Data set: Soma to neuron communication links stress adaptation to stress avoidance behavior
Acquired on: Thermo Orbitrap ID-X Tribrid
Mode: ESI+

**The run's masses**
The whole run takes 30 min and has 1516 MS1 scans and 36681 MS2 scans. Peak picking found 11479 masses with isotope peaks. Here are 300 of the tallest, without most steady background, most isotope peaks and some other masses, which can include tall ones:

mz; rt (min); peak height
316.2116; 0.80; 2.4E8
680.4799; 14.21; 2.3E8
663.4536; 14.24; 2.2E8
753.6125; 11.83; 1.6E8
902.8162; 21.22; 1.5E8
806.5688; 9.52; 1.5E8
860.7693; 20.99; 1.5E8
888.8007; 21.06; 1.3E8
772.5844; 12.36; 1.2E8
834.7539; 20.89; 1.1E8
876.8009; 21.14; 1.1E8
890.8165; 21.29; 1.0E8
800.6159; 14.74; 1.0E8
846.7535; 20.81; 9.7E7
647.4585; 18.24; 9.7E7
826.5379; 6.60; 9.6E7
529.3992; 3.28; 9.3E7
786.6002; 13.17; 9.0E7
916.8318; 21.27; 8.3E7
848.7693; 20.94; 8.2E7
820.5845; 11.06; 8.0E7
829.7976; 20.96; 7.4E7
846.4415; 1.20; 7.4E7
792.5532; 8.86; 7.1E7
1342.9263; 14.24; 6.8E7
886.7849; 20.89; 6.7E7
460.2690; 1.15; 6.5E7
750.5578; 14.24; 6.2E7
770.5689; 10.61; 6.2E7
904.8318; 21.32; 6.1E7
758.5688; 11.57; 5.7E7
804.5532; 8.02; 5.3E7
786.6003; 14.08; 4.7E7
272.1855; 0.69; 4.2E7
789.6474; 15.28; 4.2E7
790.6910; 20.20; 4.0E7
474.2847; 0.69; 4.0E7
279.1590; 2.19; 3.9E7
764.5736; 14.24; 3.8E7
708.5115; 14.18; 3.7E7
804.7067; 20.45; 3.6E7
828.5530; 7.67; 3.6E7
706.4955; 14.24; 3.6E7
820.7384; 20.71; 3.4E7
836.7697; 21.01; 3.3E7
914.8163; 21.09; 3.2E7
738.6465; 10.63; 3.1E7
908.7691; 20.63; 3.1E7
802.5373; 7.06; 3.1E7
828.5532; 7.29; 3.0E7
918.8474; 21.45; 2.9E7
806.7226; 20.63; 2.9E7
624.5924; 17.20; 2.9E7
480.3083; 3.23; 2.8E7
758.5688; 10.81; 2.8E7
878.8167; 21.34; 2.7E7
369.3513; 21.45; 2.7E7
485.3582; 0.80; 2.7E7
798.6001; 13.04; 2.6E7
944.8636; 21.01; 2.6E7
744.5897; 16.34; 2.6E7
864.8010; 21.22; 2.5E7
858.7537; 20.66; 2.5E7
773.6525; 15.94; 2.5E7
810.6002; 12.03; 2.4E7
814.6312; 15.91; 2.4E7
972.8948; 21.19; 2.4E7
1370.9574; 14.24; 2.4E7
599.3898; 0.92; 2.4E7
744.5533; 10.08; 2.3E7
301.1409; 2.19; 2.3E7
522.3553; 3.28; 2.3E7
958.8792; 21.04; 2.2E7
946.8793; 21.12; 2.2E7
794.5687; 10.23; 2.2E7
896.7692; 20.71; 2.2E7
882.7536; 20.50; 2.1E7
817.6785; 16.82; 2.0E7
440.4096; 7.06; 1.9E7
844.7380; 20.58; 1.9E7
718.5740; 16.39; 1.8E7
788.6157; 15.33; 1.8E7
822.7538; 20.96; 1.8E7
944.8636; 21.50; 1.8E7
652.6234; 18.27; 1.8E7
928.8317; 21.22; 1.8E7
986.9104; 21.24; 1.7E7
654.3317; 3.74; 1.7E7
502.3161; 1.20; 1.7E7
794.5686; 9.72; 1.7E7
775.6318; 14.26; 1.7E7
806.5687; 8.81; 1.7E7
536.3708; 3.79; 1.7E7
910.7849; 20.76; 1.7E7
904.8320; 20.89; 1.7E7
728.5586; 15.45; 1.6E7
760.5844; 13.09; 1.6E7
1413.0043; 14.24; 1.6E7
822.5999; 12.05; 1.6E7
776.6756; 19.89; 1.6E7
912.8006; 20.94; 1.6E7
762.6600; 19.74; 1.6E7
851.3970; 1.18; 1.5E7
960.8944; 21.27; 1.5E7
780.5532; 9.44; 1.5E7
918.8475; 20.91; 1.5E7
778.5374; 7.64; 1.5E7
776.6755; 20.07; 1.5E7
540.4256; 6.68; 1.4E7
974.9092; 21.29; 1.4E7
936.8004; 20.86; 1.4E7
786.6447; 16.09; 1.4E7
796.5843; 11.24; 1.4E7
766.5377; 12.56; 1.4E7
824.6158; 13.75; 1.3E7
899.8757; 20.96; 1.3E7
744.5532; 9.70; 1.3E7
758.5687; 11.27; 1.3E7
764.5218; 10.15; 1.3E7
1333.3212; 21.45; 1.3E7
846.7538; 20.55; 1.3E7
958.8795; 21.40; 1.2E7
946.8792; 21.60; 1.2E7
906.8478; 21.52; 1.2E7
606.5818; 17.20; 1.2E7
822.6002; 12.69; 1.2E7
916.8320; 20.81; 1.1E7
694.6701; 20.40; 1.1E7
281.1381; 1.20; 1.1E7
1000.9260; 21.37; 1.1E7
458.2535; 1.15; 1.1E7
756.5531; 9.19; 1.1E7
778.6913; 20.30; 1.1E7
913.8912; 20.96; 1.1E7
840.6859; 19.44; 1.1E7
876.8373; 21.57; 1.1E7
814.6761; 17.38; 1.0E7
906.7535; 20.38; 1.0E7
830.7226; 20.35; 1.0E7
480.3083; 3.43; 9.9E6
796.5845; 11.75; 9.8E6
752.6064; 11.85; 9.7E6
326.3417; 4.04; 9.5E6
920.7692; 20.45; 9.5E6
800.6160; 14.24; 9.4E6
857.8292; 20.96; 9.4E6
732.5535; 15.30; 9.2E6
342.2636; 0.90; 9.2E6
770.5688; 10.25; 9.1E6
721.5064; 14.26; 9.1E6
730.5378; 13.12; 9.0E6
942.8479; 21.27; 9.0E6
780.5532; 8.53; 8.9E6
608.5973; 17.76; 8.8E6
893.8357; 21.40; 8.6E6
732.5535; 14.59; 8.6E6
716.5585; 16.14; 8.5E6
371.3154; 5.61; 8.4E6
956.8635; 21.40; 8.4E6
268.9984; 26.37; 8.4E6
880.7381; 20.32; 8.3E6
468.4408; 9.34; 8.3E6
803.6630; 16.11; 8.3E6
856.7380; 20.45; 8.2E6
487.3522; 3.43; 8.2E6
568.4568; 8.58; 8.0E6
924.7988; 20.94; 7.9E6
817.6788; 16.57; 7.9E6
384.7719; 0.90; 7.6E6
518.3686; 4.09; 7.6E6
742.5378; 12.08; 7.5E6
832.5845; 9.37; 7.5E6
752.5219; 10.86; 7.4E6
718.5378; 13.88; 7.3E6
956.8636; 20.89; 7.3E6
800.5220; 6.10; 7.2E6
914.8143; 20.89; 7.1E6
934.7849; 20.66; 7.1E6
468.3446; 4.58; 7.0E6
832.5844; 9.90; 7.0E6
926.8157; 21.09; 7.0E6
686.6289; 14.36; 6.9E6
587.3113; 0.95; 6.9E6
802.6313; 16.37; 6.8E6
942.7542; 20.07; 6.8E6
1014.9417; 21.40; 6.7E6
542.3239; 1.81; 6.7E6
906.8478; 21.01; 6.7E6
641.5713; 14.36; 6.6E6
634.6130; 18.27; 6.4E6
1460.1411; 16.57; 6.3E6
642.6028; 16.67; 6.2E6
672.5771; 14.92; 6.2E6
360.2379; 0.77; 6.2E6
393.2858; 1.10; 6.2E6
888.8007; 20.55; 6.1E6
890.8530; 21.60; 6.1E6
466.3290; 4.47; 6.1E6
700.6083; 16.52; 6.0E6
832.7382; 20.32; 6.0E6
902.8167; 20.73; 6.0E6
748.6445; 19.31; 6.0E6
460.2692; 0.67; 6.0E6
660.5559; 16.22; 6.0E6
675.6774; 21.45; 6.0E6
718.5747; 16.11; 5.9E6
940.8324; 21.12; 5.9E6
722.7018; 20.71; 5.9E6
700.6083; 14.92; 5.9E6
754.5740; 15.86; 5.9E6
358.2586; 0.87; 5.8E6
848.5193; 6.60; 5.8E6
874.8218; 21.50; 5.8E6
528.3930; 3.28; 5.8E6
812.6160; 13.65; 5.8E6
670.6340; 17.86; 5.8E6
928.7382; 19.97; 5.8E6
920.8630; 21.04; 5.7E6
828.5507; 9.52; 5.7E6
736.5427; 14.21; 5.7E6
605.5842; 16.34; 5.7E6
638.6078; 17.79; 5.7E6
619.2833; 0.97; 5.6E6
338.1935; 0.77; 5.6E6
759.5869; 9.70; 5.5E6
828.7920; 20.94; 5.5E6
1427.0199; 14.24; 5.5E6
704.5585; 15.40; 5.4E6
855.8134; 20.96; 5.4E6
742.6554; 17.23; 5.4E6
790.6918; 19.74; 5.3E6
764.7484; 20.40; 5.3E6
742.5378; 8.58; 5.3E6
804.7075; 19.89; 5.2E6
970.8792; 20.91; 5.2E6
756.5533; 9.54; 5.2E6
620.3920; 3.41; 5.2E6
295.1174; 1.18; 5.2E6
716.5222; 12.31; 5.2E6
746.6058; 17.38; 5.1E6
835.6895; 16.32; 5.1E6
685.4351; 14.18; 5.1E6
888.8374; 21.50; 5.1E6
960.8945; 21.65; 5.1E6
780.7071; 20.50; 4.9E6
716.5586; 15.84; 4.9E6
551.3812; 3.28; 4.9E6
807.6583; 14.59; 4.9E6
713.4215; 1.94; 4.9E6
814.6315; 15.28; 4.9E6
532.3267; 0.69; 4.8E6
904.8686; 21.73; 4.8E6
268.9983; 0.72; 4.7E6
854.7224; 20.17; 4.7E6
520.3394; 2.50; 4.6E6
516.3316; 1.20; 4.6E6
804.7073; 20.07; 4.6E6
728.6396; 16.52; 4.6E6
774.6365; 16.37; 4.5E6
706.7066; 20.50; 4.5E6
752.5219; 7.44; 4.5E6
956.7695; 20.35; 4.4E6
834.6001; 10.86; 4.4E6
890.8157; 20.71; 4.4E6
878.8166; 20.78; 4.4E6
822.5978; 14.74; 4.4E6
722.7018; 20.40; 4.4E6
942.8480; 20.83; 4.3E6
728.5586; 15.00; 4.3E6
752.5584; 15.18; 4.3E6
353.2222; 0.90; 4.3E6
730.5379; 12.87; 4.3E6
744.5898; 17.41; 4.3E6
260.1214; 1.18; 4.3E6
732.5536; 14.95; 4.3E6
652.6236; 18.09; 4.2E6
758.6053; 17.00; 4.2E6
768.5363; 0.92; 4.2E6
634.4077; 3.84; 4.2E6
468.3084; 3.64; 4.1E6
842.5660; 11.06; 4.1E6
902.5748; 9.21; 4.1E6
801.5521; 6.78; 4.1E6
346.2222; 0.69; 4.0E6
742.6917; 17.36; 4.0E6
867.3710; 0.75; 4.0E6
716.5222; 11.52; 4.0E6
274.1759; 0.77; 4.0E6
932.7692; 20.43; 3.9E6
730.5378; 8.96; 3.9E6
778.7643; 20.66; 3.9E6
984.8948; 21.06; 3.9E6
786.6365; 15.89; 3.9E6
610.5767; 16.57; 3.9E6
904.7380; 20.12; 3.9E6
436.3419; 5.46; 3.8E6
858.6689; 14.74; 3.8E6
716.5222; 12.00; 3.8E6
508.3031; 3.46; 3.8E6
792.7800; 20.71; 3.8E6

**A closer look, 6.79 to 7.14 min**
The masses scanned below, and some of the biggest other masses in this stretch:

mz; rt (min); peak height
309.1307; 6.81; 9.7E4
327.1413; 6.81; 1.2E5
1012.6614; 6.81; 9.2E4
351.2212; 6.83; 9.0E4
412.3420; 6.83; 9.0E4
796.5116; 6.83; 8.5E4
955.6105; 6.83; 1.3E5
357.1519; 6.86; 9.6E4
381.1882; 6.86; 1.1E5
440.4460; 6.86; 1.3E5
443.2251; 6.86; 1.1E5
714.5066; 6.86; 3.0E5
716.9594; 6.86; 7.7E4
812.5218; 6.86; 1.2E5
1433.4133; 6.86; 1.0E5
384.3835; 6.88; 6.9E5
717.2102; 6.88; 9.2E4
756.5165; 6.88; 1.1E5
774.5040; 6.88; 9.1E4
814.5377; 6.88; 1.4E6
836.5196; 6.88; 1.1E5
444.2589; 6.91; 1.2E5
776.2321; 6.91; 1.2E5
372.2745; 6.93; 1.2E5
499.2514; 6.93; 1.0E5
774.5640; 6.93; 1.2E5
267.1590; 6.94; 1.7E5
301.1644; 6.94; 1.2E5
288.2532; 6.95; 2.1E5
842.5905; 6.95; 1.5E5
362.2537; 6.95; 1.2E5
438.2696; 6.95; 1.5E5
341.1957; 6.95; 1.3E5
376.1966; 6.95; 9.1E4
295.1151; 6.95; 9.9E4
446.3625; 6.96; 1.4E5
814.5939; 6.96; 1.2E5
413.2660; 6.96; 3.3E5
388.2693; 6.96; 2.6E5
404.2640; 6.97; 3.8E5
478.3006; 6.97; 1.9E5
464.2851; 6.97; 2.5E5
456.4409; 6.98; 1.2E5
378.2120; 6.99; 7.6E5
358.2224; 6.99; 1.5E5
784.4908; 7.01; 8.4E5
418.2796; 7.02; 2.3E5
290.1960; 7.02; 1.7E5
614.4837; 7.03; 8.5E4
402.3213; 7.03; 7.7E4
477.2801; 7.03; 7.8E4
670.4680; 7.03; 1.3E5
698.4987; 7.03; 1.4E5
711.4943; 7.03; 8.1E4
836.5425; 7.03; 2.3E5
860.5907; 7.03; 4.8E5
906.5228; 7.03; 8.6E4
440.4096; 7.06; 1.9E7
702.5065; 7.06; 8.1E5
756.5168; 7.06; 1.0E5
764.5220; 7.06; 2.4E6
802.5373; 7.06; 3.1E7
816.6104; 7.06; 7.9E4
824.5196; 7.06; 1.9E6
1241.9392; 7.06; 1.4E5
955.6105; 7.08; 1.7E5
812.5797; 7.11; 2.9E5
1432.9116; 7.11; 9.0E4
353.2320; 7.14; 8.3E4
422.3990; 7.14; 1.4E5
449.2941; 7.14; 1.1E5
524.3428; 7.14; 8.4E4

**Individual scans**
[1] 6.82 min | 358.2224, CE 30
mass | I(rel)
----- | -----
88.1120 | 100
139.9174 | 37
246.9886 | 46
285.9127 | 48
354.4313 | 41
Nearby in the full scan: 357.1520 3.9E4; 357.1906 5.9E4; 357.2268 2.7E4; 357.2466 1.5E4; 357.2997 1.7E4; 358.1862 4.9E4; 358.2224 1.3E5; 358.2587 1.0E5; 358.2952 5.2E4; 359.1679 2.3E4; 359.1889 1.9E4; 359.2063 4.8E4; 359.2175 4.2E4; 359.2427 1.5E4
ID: Ion formula probably C18H32NO6+. This scan alone may not settle the call. Much of the strong signal is not assigned to this ion. The spectrum may be mixed.

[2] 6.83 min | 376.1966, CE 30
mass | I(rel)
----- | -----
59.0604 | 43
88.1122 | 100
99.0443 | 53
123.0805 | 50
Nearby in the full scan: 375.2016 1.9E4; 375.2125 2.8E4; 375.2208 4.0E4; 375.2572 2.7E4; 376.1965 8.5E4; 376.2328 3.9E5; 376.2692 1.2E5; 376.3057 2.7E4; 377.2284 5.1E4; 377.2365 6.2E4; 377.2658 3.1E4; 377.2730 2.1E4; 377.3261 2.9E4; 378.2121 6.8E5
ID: Ion formula probably C17H30NO8+. This scan alone may not settle the call. The spectrum may be mixed.
Peak assignments: 99.0443 C5H7O2+; 123.0805 C8H11O+

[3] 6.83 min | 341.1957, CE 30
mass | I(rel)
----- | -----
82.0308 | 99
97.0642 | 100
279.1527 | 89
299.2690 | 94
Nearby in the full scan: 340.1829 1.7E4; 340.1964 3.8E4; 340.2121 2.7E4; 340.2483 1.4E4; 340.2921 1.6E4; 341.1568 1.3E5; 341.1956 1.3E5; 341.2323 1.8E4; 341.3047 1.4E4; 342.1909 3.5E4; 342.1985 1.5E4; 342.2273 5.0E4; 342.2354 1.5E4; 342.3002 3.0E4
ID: Ion formula probably C18H29O6+. Another ion of the same compound would help confirm this. Much of the strong signal is not assigned to this ion. The spectrum may be mixed.

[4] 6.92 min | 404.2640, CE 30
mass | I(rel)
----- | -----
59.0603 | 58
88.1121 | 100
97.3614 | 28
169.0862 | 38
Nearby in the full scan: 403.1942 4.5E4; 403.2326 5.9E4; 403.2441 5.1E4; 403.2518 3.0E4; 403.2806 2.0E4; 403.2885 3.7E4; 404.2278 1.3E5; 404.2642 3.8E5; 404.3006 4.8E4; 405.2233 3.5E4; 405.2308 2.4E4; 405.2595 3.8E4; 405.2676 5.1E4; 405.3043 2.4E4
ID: Ion formula probably C20H38NO7+. This scan alone may not settle the call.
Peak assignments: 88.1121 C5H14N+; 169.0862 C9H13O3+

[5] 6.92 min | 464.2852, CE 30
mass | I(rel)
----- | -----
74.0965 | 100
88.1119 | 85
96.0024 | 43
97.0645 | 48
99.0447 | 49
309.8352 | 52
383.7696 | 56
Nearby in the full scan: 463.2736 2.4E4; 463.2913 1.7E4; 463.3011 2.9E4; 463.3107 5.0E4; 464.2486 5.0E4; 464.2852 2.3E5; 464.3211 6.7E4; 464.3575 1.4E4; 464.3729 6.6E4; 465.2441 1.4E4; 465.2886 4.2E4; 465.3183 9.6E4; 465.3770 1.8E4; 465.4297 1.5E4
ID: Ion formula probably C22H42NO9+. Another ion of the same compound would help confirm this.
Peak assignments: 74.0965 C4H12N+; 88.1119 C5H14N+; 97.0645 C6H9O+; 99.0447 C5H7O2+

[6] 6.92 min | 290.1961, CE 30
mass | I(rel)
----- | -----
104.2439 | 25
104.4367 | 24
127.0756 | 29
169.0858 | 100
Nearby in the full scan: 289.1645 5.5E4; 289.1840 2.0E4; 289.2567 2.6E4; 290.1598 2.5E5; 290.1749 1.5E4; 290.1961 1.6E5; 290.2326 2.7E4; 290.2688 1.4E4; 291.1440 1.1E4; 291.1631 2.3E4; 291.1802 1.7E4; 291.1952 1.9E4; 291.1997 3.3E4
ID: Ion formula probably C14H28NO5+. This scan alone may not settle the call. Much of the strong signal is not assigned to this ion. The spectrum may be mixed.

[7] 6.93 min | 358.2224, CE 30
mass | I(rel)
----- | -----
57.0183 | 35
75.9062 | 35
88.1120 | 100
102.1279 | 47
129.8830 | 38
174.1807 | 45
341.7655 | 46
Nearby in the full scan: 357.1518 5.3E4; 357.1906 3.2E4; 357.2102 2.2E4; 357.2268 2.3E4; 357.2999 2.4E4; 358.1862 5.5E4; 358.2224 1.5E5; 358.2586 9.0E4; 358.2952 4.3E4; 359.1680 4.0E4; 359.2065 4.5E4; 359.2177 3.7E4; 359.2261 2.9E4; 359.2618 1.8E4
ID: Ion formula probably C18H32NO6+. This scan alone may not settle the call. Much of the strong signal is not assigned to this ion. The spectrum may be mixed.

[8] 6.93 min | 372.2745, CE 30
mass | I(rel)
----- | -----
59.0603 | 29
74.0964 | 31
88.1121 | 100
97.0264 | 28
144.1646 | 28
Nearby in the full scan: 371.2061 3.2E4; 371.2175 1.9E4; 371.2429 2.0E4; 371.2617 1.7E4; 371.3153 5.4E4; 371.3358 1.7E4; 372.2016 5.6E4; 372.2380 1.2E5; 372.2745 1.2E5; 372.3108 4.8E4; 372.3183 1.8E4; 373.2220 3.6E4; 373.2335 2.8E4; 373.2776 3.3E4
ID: Ion formula probably C20H38NO5+. This scan alone may not settle the call. The spectrum may be mixed.
Peak assignments: 74.0964 C4H12N+; 88.1121 C5H14N+

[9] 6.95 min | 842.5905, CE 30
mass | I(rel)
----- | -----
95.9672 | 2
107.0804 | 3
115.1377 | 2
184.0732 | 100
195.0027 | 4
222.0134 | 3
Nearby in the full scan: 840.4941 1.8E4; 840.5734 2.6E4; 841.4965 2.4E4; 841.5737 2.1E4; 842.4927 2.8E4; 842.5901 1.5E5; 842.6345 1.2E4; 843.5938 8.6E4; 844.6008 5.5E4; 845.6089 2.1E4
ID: Ion formula probably C46H85NO10P+.
Peak assignments: 184.0732 C5H15NO4P+

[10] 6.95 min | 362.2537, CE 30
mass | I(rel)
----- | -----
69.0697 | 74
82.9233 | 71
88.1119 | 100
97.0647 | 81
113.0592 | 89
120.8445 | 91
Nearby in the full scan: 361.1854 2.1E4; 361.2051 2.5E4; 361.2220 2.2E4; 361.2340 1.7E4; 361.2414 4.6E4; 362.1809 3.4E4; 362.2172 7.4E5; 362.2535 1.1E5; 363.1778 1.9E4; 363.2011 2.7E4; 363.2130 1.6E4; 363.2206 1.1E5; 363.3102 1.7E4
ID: Ion formula C18H36NO6+; adduct and structure open. This scan alone may not settle the call. The spectrum may be mixed.
Peak assignments: 69.0697 C5H9+; 88.1119 C5H14N+; 97.0647 C6H9O+; 113.0592 C6H9O2+

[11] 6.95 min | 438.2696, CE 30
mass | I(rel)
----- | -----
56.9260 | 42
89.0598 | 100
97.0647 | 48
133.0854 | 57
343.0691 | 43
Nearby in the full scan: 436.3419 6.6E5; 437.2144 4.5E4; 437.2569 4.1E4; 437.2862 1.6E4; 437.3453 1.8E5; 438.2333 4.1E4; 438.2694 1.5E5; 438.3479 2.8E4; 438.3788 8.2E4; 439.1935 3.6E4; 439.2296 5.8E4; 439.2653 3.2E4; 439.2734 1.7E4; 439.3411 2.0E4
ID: Ion formula probably C20H40NO9+. This spectrum alone may not be enough to confirm it. The spectrum may be mixed.
Peak assignments: 89.0598 C4H9O2+; 97.0647 C6H9O+; 133.0854 C6H13O3+

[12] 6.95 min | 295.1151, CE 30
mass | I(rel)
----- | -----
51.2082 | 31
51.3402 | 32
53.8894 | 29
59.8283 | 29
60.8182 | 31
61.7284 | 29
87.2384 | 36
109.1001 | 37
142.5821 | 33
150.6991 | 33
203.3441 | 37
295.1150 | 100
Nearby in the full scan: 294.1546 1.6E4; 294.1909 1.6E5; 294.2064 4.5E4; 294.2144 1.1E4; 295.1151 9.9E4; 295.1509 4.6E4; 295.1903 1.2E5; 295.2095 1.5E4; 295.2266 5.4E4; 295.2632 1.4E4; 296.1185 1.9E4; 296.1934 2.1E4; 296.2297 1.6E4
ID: Ion formula C13H20NaO6+; adduct and structure open. Another ion of the same compound would help confirm this. Much of the strong signal is not assigned to this ion. The spectrum may be mixed.

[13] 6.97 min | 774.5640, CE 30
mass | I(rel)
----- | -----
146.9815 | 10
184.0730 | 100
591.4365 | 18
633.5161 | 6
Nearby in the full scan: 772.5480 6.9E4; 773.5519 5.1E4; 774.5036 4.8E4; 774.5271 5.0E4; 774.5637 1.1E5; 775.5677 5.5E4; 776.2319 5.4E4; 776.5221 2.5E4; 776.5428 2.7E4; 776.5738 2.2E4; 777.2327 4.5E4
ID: Ion C42H81NO9P+, likely [M+H]+ of C42H80NO9P; structure open. Class: Glycerophospholipids.
Peak assignments: 184.0730 C5H15NO4P+; 591.4365 C32H64O7P+ (loss of C10H17NO2)

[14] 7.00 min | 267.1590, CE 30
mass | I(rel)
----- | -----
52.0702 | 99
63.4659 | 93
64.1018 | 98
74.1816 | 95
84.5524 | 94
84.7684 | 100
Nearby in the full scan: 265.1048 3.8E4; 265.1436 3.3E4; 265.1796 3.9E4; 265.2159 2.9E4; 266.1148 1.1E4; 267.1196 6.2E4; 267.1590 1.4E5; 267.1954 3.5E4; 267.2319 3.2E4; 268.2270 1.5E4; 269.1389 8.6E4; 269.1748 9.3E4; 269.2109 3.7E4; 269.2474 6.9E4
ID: Ion formula probably C15H23O4+. This scan alone may not settle the call. Much of the strong signal is not assigned to this ion.

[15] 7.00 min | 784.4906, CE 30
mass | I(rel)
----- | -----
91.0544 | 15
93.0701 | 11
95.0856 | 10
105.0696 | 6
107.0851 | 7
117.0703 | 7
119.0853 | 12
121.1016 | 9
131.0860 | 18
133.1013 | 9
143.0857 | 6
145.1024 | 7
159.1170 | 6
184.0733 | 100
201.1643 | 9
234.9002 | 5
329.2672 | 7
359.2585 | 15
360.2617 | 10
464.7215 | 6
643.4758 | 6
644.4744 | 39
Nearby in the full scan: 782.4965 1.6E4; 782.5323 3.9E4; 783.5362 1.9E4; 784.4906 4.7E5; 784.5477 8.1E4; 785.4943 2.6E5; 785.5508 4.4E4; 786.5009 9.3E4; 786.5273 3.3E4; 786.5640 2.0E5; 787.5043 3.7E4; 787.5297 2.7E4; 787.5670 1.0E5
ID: Ion formula C45H71NO8P+; adduct and structure open. Class: Glycerophospholipids. This scan alone may not settle the call.
Peak assignments: 91.0544 C7H7+; 93.0701 C7H9+; 95.0856 C7H11+; 105.0696 C8H9+; 107.0851 C8H11+; 117.0703 C9H9+; 119.0853 C9H11+; 121.1016 C9H13+; 131.0860 C10H11+; 133.1013 C10H13+; 143.0857 C11H11+; 159.1170 C12H15+; 184.0733 C5H15NO4P+; 201.1643 C15H21+; 329.2672 C19H37O4+; 359.2585 C23H35O3+

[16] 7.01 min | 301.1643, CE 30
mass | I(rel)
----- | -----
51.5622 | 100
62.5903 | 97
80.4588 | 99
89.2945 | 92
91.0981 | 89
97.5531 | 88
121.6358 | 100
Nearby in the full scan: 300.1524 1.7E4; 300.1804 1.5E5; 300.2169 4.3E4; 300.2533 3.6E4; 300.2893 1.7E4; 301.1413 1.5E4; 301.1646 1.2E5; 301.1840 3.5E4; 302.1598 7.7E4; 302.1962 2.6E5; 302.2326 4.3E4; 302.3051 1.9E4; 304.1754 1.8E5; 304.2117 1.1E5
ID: Ion formula C15H25O6+; adduct and structure open. Another ion of the same compound would help confirm this. Much of the strong signal is not assigned to this ion.

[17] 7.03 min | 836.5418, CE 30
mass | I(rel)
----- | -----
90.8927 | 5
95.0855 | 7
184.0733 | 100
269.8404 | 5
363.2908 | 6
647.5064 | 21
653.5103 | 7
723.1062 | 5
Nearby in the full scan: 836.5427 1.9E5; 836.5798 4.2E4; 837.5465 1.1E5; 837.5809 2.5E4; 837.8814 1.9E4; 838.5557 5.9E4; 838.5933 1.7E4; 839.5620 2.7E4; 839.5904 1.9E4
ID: Probably PS 40:6, C46H78NO10P, as [M+H]+. This scan alone may not settle the call.
Peak assignments: 95.0855 C7H11+; 184.0733 C5H15NO4P+

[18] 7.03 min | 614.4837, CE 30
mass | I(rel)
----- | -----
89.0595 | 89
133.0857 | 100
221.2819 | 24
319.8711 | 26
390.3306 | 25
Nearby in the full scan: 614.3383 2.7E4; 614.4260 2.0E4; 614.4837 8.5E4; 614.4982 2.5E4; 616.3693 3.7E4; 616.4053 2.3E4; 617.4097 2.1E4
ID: Ion C31H68NO10+, likely [M+NH4]+ of C31H64O10; structure open.
Peak assignments: 89.0595 C4H9O2+; 133.0857 C6H13O3+
Structure candidates for C31H64O10 [M+NH4]+, most likely first: 0.26 CCCCCCCCCCCCCOCCOCCOCCOCCOCCOCCOCCOCCOCCO; 0.74 something else

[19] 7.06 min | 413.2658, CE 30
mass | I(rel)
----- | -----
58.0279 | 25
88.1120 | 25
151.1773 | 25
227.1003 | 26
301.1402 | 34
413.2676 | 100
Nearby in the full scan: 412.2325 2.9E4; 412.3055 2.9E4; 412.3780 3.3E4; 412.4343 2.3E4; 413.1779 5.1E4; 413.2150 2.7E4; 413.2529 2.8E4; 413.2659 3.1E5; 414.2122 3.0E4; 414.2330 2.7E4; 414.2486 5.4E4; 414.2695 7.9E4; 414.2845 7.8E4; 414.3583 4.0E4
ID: Ion formula probably C24H38NaO4+. This scan alone may not settle the call.

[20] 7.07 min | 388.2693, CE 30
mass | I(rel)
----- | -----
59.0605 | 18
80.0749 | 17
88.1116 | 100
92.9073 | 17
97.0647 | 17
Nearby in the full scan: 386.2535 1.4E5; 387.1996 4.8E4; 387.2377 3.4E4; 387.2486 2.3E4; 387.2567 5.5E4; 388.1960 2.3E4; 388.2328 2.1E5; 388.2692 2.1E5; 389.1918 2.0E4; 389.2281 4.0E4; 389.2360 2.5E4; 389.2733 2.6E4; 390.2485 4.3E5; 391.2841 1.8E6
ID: Ion formula probably C20H38NO6+. This scan alone may not settle the call. The spectrum may be mixed.
Peak assignments: 88.1116 C5H14N+; 97.0647 C6H9O+

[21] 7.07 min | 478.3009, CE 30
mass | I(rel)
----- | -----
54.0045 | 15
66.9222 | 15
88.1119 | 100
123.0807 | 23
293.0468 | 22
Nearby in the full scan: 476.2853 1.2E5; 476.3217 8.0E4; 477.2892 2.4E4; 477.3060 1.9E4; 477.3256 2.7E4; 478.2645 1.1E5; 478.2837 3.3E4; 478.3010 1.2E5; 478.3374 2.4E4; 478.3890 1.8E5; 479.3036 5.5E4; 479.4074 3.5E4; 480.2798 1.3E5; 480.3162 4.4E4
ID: By mass alone: 88.1119 C5H14N+. Tentative formulas, best first: C23H44NO9+, score 0.09. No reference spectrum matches. The spectrum may be mixed.

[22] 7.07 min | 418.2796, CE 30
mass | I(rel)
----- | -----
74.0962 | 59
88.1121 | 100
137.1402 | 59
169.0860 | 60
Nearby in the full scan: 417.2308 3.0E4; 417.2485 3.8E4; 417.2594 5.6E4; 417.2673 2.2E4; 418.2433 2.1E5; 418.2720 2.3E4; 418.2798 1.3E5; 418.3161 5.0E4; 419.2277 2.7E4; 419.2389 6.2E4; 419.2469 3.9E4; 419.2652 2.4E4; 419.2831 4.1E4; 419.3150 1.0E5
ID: Ion formula probably C21H40NO7+. This scan alone may not settle the call. The spectrum may be mixed.
Peak assignments: 74.0962 C4H12N+; 88.1121 C5H14N+; 169.0860 C9H13O3+

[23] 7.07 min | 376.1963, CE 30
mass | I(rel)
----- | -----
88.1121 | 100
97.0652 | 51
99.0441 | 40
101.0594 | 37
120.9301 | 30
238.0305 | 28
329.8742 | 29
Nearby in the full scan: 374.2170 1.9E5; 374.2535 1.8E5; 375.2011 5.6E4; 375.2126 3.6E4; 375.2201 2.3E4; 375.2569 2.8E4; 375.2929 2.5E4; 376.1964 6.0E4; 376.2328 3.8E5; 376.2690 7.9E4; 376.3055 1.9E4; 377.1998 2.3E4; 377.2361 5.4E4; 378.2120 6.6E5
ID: Ion formula probably C17H30NO8+. This scan alone may not settle the call. The spectrum may be mixed.
Peak assignments: 97.0652 C6H9O+; 99.0441 C5H7O2+; 101.0594 C5H9O2+

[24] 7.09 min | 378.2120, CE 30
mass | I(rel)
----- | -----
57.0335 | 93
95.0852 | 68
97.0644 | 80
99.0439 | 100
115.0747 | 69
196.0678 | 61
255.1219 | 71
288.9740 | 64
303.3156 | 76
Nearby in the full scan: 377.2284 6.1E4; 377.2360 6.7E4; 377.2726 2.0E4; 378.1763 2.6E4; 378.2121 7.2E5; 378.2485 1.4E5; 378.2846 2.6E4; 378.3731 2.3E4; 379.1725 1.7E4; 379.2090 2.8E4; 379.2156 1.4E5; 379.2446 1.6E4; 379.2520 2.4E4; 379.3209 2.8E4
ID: Ion C17H32NO8+, likely [M+NH4]+ of C17H28O8; structure open. This scan alone may not settle the call.
Peak assignments: 57.0335 C3H5O+; 95.0852 C7H11+; 97.0644 C6H9O+; 99.0439 C5H7O2+; 115.0747 C6H11O2+
Structure candidates for C17H28O8 [M+NH4]+, most likely first: 0.34 C(OCC(COCC1CO1)(COCC1CO1)COCC1CO1)C1CO1; 0.05 CCC(=O)OCC(COC(=O)CC)(COC(=O)CC)COC(=O)CC; 0.61 something else

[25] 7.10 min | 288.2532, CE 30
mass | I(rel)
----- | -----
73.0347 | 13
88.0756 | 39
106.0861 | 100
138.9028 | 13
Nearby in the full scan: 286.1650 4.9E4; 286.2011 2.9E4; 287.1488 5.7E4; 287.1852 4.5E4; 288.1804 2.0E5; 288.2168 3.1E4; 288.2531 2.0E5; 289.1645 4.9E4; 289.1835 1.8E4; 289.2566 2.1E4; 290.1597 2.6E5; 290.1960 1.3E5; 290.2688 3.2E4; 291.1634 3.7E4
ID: Tentatively Lauryl diethanolamide, CCCCCCCCCCCC(=O)N(CCO)CCO or a related isomer (C16H33NO3, [M+H]+). The spectrum may be mixed.
Peak assignments: 88.0756 C4H10NO+; 106.0861 C4H12NO2+ (loss of C12H22O)
Structure candidates for C16H33NO3 [M+H]+, most likely first: 0.32 Lauryl diethanolamide, CCCCCCCCCCCC(=O)N(CCO)CCO; 0.68 something else

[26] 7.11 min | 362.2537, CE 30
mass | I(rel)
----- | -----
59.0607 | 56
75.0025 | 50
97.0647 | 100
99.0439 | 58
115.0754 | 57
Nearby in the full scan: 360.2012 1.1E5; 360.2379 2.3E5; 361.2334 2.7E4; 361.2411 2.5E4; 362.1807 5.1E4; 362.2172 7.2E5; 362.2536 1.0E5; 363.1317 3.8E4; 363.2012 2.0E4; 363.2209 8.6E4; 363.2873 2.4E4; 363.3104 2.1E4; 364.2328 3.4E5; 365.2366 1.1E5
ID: Ion formula probably C18H36NO6+. This scan alone may not settle the call. The spectrum may be mixed.
Peak assignments: 97.0647 C6H9O+; 99.0439 C5H7O2+; 115.0754 C6H11O2+

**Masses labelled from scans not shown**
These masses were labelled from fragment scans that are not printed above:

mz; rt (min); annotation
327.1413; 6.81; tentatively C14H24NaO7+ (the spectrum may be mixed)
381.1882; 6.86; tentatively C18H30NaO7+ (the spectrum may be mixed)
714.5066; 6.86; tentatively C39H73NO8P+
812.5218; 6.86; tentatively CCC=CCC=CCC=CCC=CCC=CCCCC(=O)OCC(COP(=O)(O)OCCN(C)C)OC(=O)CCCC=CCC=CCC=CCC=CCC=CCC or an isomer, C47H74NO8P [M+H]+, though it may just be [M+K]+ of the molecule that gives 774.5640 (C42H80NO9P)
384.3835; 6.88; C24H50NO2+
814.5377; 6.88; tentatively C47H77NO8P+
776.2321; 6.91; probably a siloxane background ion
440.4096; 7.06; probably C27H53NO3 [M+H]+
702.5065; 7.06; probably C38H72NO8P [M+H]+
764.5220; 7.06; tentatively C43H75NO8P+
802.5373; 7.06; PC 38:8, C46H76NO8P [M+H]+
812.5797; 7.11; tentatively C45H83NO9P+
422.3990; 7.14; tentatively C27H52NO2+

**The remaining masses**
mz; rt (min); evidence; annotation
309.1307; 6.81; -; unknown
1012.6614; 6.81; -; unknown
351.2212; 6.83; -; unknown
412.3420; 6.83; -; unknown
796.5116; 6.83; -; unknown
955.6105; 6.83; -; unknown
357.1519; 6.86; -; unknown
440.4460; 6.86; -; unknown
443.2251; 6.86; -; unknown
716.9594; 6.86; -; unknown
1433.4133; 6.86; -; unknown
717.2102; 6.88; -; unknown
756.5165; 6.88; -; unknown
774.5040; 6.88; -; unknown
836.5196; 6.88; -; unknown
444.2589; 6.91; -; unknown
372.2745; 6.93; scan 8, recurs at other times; tentatively C20H38NO5+ (the spectrum may be mixed) (perhaps background, or a peak's tail)
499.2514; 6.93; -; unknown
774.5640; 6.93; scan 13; probably C42H80NO9P [M+H]+
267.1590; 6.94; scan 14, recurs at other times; tentatively C15H23O4+ (the spectrum may be mixed) (perhaps background, or a peak's tail)
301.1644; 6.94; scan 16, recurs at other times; probably C15H25O6+ (the spectrum may be mixed) (perhaps background, or a peak's tail)
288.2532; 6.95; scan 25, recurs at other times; tentatively Lauryl diethanolamide or an isomer, C16H33NO3 [M+H]+ (the spectrum may be mixed), usually a lab contaminant (perhaps background, or a peak's tail)
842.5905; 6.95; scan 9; tentatively C46H85NO10P+
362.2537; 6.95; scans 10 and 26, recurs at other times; probably C18H36NO6+ (the spectrum may be mixed) (perhaps background, or a peak's tail)
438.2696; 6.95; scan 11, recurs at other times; tentatively C20H40NO9+ (the spectrum may be mixed) (perhaps background, or a peak's tail)
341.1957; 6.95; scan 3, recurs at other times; tentatively C18H29O6+ (the spectrum may be mixed) (perhaps background, or a peak's tail)
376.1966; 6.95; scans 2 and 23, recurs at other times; tentatively C17H30NO8+ (the spectrum may be mixed) (perhaps background, or a peak's tail)
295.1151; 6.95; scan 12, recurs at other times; probably C13H20NaO6+ (the spectrum may be mixed) (perhaps background, or a peak's tail)
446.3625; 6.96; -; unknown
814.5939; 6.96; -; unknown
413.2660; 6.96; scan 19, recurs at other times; tentatively C24H38NaO4+ (perhaps background, or a peak's tail)
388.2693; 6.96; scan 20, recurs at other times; tentatively C20H38NO6+ (the spectrum may be mixed) (perhaps background, or a peak's tail)
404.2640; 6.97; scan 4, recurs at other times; tentatively C20H38NO7+ (perhaps background, or a peak's tail)
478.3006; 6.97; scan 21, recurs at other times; unknown (perhaps background, or a peak's tail)
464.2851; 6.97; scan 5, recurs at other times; tentatively C22H42NO9+ (perhaps background, or a peak's tail)
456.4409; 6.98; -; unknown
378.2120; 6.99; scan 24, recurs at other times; probably C17H28O8 [M+NH4]+ (perhaps background, or a peak's tail)
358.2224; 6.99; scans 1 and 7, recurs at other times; tentatively C18H32NO6+ (the spectrum may be mixed) (perhaps background, or a peak's tail)
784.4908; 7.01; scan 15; probably C45H71NO8P+
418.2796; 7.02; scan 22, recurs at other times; tentatively C21H40NO7+ (the spectrum may be mixed) (perhaps background, or a peak's tail)
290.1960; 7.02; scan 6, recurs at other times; tentatively C14H28NO5+ (the spectrum may be mixed) (perhaps background, or a peak's tail)
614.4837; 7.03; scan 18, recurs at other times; probably C31H64O10 [M+NH4]+ (perhaps background, or a peak's tail)
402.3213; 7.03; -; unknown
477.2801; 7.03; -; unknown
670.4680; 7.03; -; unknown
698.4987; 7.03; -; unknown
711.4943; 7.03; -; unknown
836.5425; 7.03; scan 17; likely PS 40:6, C46H78NO10P [M+H]+
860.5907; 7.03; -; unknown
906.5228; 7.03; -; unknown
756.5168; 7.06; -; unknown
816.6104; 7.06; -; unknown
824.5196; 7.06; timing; probably [M+Na]+ of the molecule that gives 802.5373 (PC 38:8)
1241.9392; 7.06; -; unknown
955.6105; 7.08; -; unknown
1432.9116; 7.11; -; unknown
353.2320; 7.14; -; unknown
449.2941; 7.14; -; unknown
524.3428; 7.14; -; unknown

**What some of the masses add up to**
- At 7.06 min, 2 masses probably come from one molecule, PC 38:8 (C46H76NO8P): 802.5373 [M+H]+ and 824.5196 [M+Na]+.